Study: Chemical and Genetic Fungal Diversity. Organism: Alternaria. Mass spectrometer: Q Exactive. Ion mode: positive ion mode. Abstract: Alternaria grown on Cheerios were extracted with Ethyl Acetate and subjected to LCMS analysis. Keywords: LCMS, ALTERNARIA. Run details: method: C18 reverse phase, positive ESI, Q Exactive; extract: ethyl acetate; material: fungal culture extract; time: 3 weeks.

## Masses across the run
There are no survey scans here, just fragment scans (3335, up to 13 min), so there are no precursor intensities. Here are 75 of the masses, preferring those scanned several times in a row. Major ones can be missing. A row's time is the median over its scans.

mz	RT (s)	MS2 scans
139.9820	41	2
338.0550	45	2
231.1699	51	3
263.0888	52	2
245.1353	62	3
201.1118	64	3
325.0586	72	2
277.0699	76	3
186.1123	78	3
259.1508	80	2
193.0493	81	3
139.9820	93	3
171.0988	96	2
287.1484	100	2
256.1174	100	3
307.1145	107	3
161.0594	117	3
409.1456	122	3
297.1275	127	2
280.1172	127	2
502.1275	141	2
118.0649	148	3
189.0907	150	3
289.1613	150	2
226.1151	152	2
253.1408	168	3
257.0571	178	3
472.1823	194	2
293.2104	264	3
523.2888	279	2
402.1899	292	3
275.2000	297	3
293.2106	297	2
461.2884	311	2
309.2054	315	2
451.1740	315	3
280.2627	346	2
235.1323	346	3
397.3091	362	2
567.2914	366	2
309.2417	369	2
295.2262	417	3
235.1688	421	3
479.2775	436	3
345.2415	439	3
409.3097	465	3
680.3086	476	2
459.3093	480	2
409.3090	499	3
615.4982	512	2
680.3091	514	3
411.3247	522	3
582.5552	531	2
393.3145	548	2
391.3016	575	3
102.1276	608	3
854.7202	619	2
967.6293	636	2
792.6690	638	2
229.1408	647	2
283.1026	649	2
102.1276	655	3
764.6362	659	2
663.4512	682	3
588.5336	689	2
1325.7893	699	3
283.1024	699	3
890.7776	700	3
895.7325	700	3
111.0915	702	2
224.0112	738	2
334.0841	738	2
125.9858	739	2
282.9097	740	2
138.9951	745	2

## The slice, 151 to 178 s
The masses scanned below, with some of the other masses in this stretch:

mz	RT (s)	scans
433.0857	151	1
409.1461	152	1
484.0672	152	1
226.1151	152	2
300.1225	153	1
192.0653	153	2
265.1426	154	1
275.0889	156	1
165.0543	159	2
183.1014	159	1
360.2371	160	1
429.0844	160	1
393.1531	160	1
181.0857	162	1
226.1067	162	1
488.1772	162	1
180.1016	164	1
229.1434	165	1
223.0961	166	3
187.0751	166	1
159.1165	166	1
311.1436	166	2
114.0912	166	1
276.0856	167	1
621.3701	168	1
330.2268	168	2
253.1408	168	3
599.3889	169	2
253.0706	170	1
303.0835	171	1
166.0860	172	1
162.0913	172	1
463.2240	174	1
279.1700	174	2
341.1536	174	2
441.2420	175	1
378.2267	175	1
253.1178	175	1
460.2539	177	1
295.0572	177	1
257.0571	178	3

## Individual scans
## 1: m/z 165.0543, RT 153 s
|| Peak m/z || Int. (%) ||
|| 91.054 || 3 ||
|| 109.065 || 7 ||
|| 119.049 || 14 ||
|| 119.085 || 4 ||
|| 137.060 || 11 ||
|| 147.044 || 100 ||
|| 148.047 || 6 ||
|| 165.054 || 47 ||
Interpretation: Composition C9H9O3+; not identified further. Class: Cinnamic acids and derivatives.
Peaks: 165.054 C9H9O3+ precursor | 147.044 C9H7O2+ (H2O lost) | 137.060 C8H9O2+ (CO lost) | 119.049 C8H7O+ (CH2O2 lost) | 109.065 C7H9O+ (C2O2 lost)

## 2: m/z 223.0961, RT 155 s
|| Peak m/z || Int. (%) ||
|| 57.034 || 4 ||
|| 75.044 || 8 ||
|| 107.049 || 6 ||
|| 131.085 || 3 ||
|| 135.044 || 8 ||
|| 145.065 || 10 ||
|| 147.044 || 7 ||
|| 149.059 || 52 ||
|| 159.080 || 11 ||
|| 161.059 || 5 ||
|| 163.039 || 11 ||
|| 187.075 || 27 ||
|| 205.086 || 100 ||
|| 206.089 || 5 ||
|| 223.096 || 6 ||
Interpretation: Ion C12H15O4+, likely [M+H]+ of C12H14O4; structure open.
Peaks: 223.096 C12H15O4+ precursor | 205.086 C12H13O3+ (H2O lost) | 187.075 C12H11O2+ (2 H2O lost) | 163.039 C9H7O3+ (C3H8O lost) | 161.059 C10H9O2+ (C2H6O2 lost) | 159.080 C11H11O+ (CH2O2 + H2O lost) | 149.059 C9H9O2+ (C3H6O2 lost) | 147.044 C9H7O2+ (C3H8O2 lost) | 145.065 C10H9O+ (C2H6O3 lost) | 135.044 C8H7O2+ (C4H8O2 lost) | 107.049 C7H7O+ (C5H8O3 lost) | 75.044 C3H7O2+ (C9H8O2 lost)

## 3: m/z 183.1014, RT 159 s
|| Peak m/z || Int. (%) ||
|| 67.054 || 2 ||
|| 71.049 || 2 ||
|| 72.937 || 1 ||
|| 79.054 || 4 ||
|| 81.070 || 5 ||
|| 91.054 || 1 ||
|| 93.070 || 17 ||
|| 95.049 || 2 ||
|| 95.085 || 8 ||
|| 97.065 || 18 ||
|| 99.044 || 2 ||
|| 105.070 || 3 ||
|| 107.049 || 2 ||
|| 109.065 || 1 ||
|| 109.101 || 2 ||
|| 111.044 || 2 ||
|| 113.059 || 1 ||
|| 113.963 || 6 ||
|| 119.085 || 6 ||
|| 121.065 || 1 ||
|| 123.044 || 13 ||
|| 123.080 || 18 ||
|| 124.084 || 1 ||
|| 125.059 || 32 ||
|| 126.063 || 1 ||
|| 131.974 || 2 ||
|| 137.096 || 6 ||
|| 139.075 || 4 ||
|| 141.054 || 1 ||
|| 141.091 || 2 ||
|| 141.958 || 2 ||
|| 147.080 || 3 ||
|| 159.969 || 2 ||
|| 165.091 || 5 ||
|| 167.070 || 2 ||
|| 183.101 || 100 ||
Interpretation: Composition C10H15O3+; not identified further.
Peaks: 183.101 C10H15O3+ precursor | 167.070 C9H11O3+ (CH4 lost) | 165.091 C10H13O2+ (H2O lost) | 147.080 C10H11O+ (2 H2O lost) | 141.091 C8H13O2+ (C2H2O lost) | 139.075 C8H11O2+ (C2H4O lost) | 137.096 C9H13O+ (CH2O2 lost) | 125.059 C7H9O2+ (C3H6O lost) | 123.080 C8H11O+ (C2H4O2 lost) | 123.044 C7H7O2+ (C3H8O lost) | 119.085 C9H11+ (CH2O2 + H2O lost) | 111.044 C6H7O2+ (C4H8O lost) | 109.101 C8H13+ (C2H2O3 lost) | 107.049 C7H7O+ (C3H8O2 lost) | 105.070 C8H9+ (C2H6O3 lost) | 99.044 C5H7O2+ (C5H8O lost) | 97.065 C6H9O+ (C4H6O2 lost) | 95.085 C7H11+ (C3H4O3 lost) | 95.049 C6H7O+ (C4H8O2 lost) | 93.070 C7H9+ (C3H6O3 lost) | 81.070 C6H9+ (C4H6O3 lost) | 79.054 C6H7+ (C4H8O3 lost) | 71.049 C4H7O+ (C6H8O2 lost) | 67.054 C5H7+ (C5H8O3 lost)

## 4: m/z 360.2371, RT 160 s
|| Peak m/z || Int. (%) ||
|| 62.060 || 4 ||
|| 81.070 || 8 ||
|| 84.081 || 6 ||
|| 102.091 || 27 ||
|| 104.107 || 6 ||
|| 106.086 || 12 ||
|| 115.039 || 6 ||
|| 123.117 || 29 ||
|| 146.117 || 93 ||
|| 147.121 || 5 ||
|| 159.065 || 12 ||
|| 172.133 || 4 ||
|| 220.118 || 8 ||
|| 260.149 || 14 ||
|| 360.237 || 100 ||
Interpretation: Ion C18H34NO6+, likely [M+H]+ of C18H33NO6; structure open.
Peaks: 360.237 C18H34NO6+ precursor | 260.149 C12H22NO5+ (C6H12O lost) | 220.118 C9H18NO5+ (C9H16O lost) | 172.133 C9H18NO2+ (C9H16O4 lost) | 159.065 C7H11O4+ | 146.117 C7H16NO2+ | 123.117 C9H15+ | 115.039 C5H7O3+ | 106.086 C4H12NO2+ | 104.107 C5H14NO+ | 102.091 C5H12NO+ | 84.081 C5H10N+ | 81.070 C6H9+ | 62.060 C2H8NO+
Structure candidates for C18H33NO6 [M+H]+, most likely first: 4% COC(=O)CCC(=O)OC1CC(C)(C)N(OCC(C)(C)O)C(C)(C)C1 | 3% CC(C)(O)CON1C(C)(C)CC(OC(=O)CCCC(=O)O)CC1(C)C | 3% CC1(C)CC(O)CC(C)(C)N1CCOCCOC(=O)CCCC(=O)O (in silico) | 90% not listed

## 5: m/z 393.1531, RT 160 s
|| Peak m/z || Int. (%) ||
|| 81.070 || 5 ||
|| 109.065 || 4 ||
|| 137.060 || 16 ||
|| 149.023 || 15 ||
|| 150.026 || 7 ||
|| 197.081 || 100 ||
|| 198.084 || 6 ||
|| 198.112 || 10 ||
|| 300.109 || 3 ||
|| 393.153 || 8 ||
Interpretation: Composition C20H25O8+; not identified further.
Peaks: 393.153 C20H25O8+ precursor | 197.081 C10H13O4+ (C10H12O4 lost) | 149.023 C8H5O3+ | 137.060 C8H9O2+ | 109.065 C7H9O+ | 81.070 C6H9+

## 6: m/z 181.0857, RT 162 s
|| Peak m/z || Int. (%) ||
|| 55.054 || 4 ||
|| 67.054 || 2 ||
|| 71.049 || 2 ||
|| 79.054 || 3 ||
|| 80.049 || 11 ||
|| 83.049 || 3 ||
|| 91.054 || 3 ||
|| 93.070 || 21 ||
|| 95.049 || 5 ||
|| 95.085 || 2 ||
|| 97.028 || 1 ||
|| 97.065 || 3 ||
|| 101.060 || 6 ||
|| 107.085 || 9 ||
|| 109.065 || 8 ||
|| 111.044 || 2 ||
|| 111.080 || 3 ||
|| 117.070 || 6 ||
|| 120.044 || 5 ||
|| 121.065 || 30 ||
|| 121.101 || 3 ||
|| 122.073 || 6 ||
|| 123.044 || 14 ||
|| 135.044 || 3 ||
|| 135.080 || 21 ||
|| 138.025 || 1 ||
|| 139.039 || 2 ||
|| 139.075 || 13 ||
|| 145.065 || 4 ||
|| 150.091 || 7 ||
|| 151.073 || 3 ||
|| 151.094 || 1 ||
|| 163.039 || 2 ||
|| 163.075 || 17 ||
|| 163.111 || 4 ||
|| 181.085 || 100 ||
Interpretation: Composition C10H13O3+; not identified further.
Peaks: 181.085 C10H13O3+ precursor | 163.075 C10H11O2+ (H2O lost) | 145.065 C10H9O+ (2 H2O lost) | 139.075 C8H11O2+ (C2H2O lost) | 139.039 C7H7O3+ (C3H6 lost) | 135.080 C9H11O+ (CH2O2 lost) | 135.044 C8H7O2+ (C2H6O lost) | 123.044 C7H7O2+ (C3H6O lost) | 122.073 C8H10O+• | 121.065 C8H9O+ (C2H4O2 lost) | 117.070 C9H9+ (CH2O2 + H2O lost) | 111.080 C7H11O+ (C3H2O2 lost) | 111.044 C6H7O2+ (C4H6O lost) | 109.065 C7H9O+ (C3H4O2 lost) | 107.085 C8H11+ (C2H2O3 lost) | 101.060 C5H9O2+ (C5H4O lost) | 97.065 C6H9O+ (C4H4O2 lost) | 97.028 C5H5O2+ (C5H8O lost) | 95.085 C7H11+ (C3H2O3 lost) | 95.049 C6H7O+ (C4H6O2 lost) | 93.070 C7H9+ (C3H4O3 lost) | 91.054 C7H7+ (C3H6O3 lost) | 83.049 C5H7O+ (C5H6O2 lost) | 79.054 C6H7+ (C4H6O3 lost) | 71.049 C4H7O+ (C6H6O2 lost) | 67.054 C5H7+ (C5H6O3 lost) | 55.054 C4H7+ (C6H6O3 lost)

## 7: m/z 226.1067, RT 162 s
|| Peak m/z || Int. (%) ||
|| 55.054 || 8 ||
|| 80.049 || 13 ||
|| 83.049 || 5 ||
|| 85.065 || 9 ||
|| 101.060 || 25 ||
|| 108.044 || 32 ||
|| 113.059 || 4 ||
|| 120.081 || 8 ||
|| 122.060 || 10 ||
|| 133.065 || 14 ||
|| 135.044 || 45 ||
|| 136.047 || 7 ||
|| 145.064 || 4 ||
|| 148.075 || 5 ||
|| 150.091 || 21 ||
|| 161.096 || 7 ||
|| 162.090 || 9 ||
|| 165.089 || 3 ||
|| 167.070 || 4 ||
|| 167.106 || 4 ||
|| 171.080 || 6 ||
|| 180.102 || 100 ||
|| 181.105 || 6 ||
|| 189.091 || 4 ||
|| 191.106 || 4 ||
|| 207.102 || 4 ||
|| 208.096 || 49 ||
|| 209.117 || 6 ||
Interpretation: Ion C11H16NO4+, likely [M+H]+ of C11H15NO4; structure open.
Peaks: 208.096 C11H14NO3+ (H2O lost) | 180.102 C10H14NO2+ (CH2O2 lost) | 162.090 C10H12NO+ (CH2O2 + H2O lost) | 150.091 C9H12NO+ (C2H4O3 lost) | 148.075 C9H10NO+ (C2H6O3 lost) | 145.064 C10H9O+ | 135.044 C8H7O2+ (C3H9NO2 lost) | 133.065 C9H9O+ (C2H7NO3 lost) | 122.060 C7H8NO+ (C4H8O3 lost) | 120.081 C8H10N+ (C3H6O4 lost) | 113.059 C6H9O2+ (C5H7NO2 lost) | 108.044 C6H6NO+ (C5H10O3 lost) | 101.060 C5H9O2+ (C6H7NO2 lost) | 85.065 C5H9O+ (C6H7NO3 lost) | 83.049 C5H7O+ (C6H9NO3 lost) | 80.049 C5H6N+ (C6H10O4 lost) | 55.054 C4H7+ (C7H9NO4 lost)
Structure candidates for C11H15NO4 [M+H]+, most likely first: 11% 5-[2-formyl-5-(hydroxymethyl)pyrrol-1-yl]pentanoic acid, O=Cc1ccc(CO)n1CCCCC(=O)O (in silico) | 89% not listed

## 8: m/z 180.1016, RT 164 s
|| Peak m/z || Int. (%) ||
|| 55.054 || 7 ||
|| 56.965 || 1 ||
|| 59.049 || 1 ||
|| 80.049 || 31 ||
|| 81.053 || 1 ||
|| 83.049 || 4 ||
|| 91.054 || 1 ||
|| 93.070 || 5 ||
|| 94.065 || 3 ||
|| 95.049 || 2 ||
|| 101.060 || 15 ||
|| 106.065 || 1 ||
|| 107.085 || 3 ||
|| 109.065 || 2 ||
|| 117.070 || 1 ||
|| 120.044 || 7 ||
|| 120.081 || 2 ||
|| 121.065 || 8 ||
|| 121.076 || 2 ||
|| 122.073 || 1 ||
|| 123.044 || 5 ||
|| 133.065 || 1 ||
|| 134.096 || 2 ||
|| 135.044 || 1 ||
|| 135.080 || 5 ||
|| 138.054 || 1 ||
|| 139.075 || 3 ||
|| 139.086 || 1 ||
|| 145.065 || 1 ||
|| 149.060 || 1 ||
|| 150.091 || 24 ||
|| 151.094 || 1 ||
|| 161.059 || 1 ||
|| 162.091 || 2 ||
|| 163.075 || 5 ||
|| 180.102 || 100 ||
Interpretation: Composition C10H14NO2+; not identified further.
Peaks: 180.102 C10H14NO2+ precursor | 163.075 C10H11O2+ (NH3 lost) | 162.091 C10H12NO+ (H2O lost) | 150.091 C9H12NO+ (CH2O lost) | 139.075 C8H11O2+ (C2H3N lost) | 135.080 C9H11O+ (CH3NO lost) | 135.044 C8H7O2+ (C2H7N lost) | 134.096 C9H12N+ (CH2O2 lost) | 133.065 C9H9O+ (CH5NO lost) | 123.044 C7H7O2+ (C3H7N lost) | 121.065 C8H9O+ (C2H5NO lost) | 120.081 C8H10N+ (C2H4O2 lost) | 120.044 C7H6NO+ (C3H8O lost) | 117.070 C9H9+ (CH5NO2 lost) | 109.065 C7H9O+ (C3H5NO lost) | 107.085 C8H11+ (C2H3NO2 lost) | 106.065 C7H8N+ (C3H6O2 lost) | 101.060 C5H9O2+ (C5H5N lost) | 95.049 C6H7O+ (C4H7NO lost) | 94.065 C6H8N+ (C4H6O2 lost) | 93.070 C7H9+ (C3H5NO2 lost) | 83.049 C5H7O+ (C5H7NO lost) | 80.049 C5H6N+ (C5H8O2 lost) | 59.049 C3H7O+ (C7H7NO lost) | 55.054 C4H7+ (C6H7NO2 lost)

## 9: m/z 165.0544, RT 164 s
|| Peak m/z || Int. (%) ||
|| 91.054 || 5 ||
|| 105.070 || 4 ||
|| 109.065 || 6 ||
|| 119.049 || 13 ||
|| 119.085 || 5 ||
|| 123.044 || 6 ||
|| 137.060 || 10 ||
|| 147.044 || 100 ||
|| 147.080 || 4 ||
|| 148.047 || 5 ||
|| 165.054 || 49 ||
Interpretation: Composition C9H9O3+; not identified further.
Peaks: 165.054 C9H9O3+ precursor | 147.044 C9H7O2+ (H2O lost) | 137.060 C8H9O2+ (CO lost) | 123.044 C7H7O2+ (C2H2O lost) | 119.049 C8H7O+ (CH2O2 lost) | 109.065 C7H9O+ (C2O2 lost) | 91.054 C7H7+ (C2H2O3 lost)

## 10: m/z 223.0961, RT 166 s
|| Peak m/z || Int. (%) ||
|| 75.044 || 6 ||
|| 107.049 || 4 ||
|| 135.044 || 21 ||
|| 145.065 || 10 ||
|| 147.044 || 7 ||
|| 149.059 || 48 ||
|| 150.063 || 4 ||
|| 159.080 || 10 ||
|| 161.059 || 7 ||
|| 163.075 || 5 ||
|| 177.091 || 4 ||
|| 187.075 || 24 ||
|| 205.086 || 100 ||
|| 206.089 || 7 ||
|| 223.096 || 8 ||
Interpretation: Ion C12H15O4+, likely [M+H]+ of C12H14O4; structure open.
Peaks: 223.096 C12H15O4+ precursor | 205.086 C12H13O3+ (H2O lost) | 187.075 C12H11O2+ (2 H2O lost) | 163.075 C10H11O2+ (C2H4O2 lost) | 161.059 C10H9O2+ (C2H6O2 lost) | 159.080 C11H11O+ (CH2O2 + H2O lost) | 149.059 C9H9O2+ (C3H6O2 lost) | 147.044 C9H7O2+ (C3H8O2 lost) | 145.065 C10H9O+ (C2H6O3 lost) | 135.044 C8H7O2+ (C4H8O2 lost) | 75.044 C3H7O2+ (C9H8O2 lost)

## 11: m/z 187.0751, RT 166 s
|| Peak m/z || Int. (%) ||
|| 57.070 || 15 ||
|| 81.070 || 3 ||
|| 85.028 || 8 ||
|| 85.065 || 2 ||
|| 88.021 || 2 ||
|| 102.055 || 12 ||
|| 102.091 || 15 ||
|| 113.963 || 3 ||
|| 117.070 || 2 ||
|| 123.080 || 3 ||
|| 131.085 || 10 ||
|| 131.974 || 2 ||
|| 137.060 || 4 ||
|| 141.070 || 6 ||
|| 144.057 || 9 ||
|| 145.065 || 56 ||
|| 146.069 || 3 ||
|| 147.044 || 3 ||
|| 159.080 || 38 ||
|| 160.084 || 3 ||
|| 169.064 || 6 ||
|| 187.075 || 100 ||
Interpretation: Best ion formula, uncertain: C12H11O2+.
Peaks: 187.075 C12H11O2+ precursor | 169.064 C12H9O+ (H2O lost) | 159.080 C11H11O+ (CO lost) | 147.044 C9H7O2+ (C3H4 lost) | 145.065 C10H9O+ (C2H2O lost) | 144.057 C10H8O+• | 141.070 C11H9+ (CH2O2 lost) | 137.060 C8H9O2+ (C4H2 lost) | 131.085 C10H11+ (C2O2 lost) | 117.070 C9H9+ (C3H2O2 lost) | 85.028 C4H5O2+ (C8H6 lost)

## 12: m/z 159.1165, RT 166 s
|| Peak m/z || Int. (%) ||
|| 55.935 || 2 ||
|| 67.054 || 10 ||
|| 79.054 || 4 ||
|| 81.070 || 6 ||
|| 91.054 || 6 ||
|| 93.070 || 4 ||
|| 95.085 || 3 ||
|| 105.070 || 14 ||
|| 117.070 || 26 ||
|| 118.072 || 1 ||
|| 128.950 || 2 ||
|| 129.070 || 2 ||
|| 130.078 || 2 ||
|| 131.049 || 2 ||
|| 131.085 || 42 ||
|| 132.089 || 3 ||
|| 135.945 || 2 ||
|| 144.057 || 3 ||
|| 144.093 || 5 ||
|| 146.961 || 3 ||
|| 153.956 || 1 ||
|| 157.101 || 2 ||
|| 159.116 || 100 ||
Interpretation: Composition C12H15+; not identified further.
Peaks: 159.116 C12H15+ precursor | 144.093 C11H12+• | 131.085 C10H11+ (C2H4 lost) | 117.070 C9H9+ (C3H6 lost) | 105.070 C8H9+ (C4H6 lost) | 95.085 C7H11+ (C5H4 lost) | 93.070 C7H9+ (C5H6 lost) | 91.054 C7H7+ (C5H8 lost) | 81.070 C6H9+ (C6H6 lost) | 79.054 C6H7+ (C6H8 lost) | 67.054 C5H7+ (C7H8 lost)

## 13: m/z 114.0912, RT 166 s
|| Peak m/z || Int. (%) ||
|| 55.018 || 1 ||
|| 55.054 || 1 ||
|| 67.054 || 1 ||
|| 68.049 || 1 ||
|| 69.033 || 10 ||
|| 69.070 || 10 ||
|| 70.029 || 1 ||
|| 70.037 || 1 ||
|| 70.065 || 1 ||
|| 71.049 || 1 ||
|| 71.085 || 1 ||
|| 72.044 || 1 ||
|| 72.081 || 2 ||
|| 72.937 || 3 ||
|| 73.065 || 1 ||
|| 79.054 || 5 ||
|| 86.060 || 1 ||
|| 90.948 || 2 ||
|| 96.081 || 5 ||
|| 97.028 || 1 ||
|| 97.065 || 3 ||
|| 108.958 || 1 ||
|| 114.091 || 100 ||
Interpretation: Composition C6H12NO+; not identified further.
Peaks: 114.091 C6H12NO+ precursor | 97.065 C6H9O+ (NH3 lost) | 96.081 C6H10N+ (H2O lost) | 86.060 C4H8NO+ (C2H4 lost) | 79.054 C6H7+ (H2O + NH3 lost) | 73.065 C4H9O+ (C2H3N lost) | 72.081 C4H10N+ (C2H2O lost) | 72.044 C3H6NO+ (C3H6 lost) | 71.085 C5H11+ (HNCO lost) | 71.049 C4H7O+ (C2H5N lost) | 70.065 C4H8N+ (C2H4O lost) | 70.029 C3H4NO+ (C3H8 lost) | 69.070 C5H9+ (CH3NO lost) | 69.033 C4H5O+ (C2H7N lost) | 68.049 C4H6N+ (C2H6O lost) | 67.054 C5H7+ (CH5NO lost) | 55.054 C4H7+ (C2H5NO lost) | 55.018 C3H3O+ (C3H9N lost)

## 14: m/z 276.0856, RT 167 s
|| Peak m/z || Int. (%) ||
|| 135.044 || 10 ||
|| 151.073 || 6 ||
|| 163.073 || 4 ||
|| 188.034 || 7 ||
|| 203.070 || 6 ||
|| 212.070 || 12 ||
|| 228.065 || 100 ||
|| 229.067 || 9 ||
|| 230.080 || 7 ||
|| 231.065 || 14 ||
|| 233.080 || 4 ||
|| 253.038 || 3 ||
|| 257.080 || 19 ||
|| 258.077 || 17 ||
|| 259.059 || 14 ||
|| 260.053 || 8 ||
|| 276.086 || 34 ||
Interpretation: Best ion formula, uncertain: C14H14NO5+.
Peaks: 276.086 C14H14NO5+ precursor | 259.059 C14H11O5+ (NH3 lost) | 258.077 C14H12NO4+ (H2O lost) | 231.065 C13H11O4+ (CH3NO lost) | 230.080 C13H12NO3+ (CH2O2 lost) | 228.065 C13H10NO3+ (CH4O2 lost) | 212.070 C13H10NO2+ (CH2O2 + H2O lost) | 203.070 C12H11O3+ (C2H3NO2 lost) | 188.034 C10H6NO3+ (C4H8O2 lost) | 135.044 C8H7O2+ (C6H7NO3 lost)

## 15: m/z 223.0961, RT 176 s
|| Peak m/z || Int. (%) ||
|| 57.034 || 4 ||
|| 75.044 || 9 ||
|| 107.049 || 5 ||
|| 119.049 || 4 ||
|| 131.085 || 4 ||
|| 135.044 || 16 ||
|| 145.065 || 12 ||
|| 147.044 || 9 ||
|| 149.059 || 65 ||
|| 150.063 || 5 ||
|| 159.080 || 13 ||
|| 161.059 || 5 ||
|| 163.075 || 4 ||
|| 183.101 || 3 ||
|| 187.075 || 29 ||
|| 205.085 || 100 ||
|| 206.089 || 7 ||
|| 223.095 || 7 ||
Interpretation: Ion C12H15O4+, likely [M+H]+ of C12H14O4; structure open.
Peaks: 223.095 C12H15O4+ precursor | 205.085 C12H13O3+ (H2O lost) | 187.075 C12H11O2+ (2 H2O lost) | 161.059 C10H9O2+ (C2H6O2 lost) | 159.080 C11H11O+ (CH2O2 + H2O lost) | 149.059 C9H9O2+ (C3H6O2 lost) | 147.044 C9H7O2+ (C3H8O2 lost) | 145.065 C10H9O+ (C2H6O3 lost) | 135.044 C8H7O2+ (C4H8O2 lost) | 107.049 C7H7O+ (C5H8O3 lost) | 75.044 C3H7O2+ (C9H8O2 lost)

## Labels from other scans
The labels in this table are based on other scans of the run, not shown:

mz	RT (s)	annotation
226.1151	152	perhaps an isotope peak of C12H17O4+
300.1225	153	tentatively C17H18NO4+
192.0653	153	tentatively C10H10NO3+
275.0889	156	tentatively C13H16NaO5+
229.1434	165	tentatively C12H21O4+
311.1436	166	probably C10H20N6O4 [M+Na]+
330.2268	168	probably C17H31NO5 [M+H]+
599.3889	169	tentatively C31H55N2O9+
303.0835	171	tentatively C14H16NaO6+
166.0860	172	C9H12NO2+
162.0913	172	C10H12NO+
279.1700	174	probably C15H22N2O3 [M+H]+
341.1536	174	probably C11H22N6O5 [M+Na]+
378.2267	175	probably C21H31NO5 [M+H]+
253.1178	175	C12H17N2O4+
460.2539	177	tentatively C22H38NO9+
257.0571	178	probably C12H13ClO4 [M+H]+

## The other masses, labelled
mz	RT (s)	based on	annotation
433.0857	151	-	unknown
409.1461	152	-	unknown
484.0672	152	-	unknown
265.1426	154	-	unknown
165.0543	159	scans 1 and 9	C9H9O3+
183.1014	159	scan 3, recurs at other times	C10H15O3+ (perhaps background, or a peak's tail)
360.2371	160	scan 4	probably C18H33NO6 [M+H]+
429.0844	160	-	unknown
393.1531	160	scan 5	C20H25O8+
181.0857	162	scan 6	C10H13O3+
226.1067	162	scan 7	probably C11H15NO4 [M+H]+
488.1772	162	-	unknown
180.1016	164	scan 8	C10H14NO2+
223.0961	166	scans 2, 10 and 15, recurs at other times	probably C12H14O4 [M+H]+ (perhaps background, or a peak's tail)
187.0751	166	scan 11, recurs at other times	tentatively C12H11O2+ (perhaps background, or a peak's tail)
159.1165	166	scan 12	C12H15+
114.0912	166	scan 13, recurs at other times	C6H12NO+ (perhaps background, or a peak's tail)
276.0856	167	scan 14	tentatively C14H14NO5+
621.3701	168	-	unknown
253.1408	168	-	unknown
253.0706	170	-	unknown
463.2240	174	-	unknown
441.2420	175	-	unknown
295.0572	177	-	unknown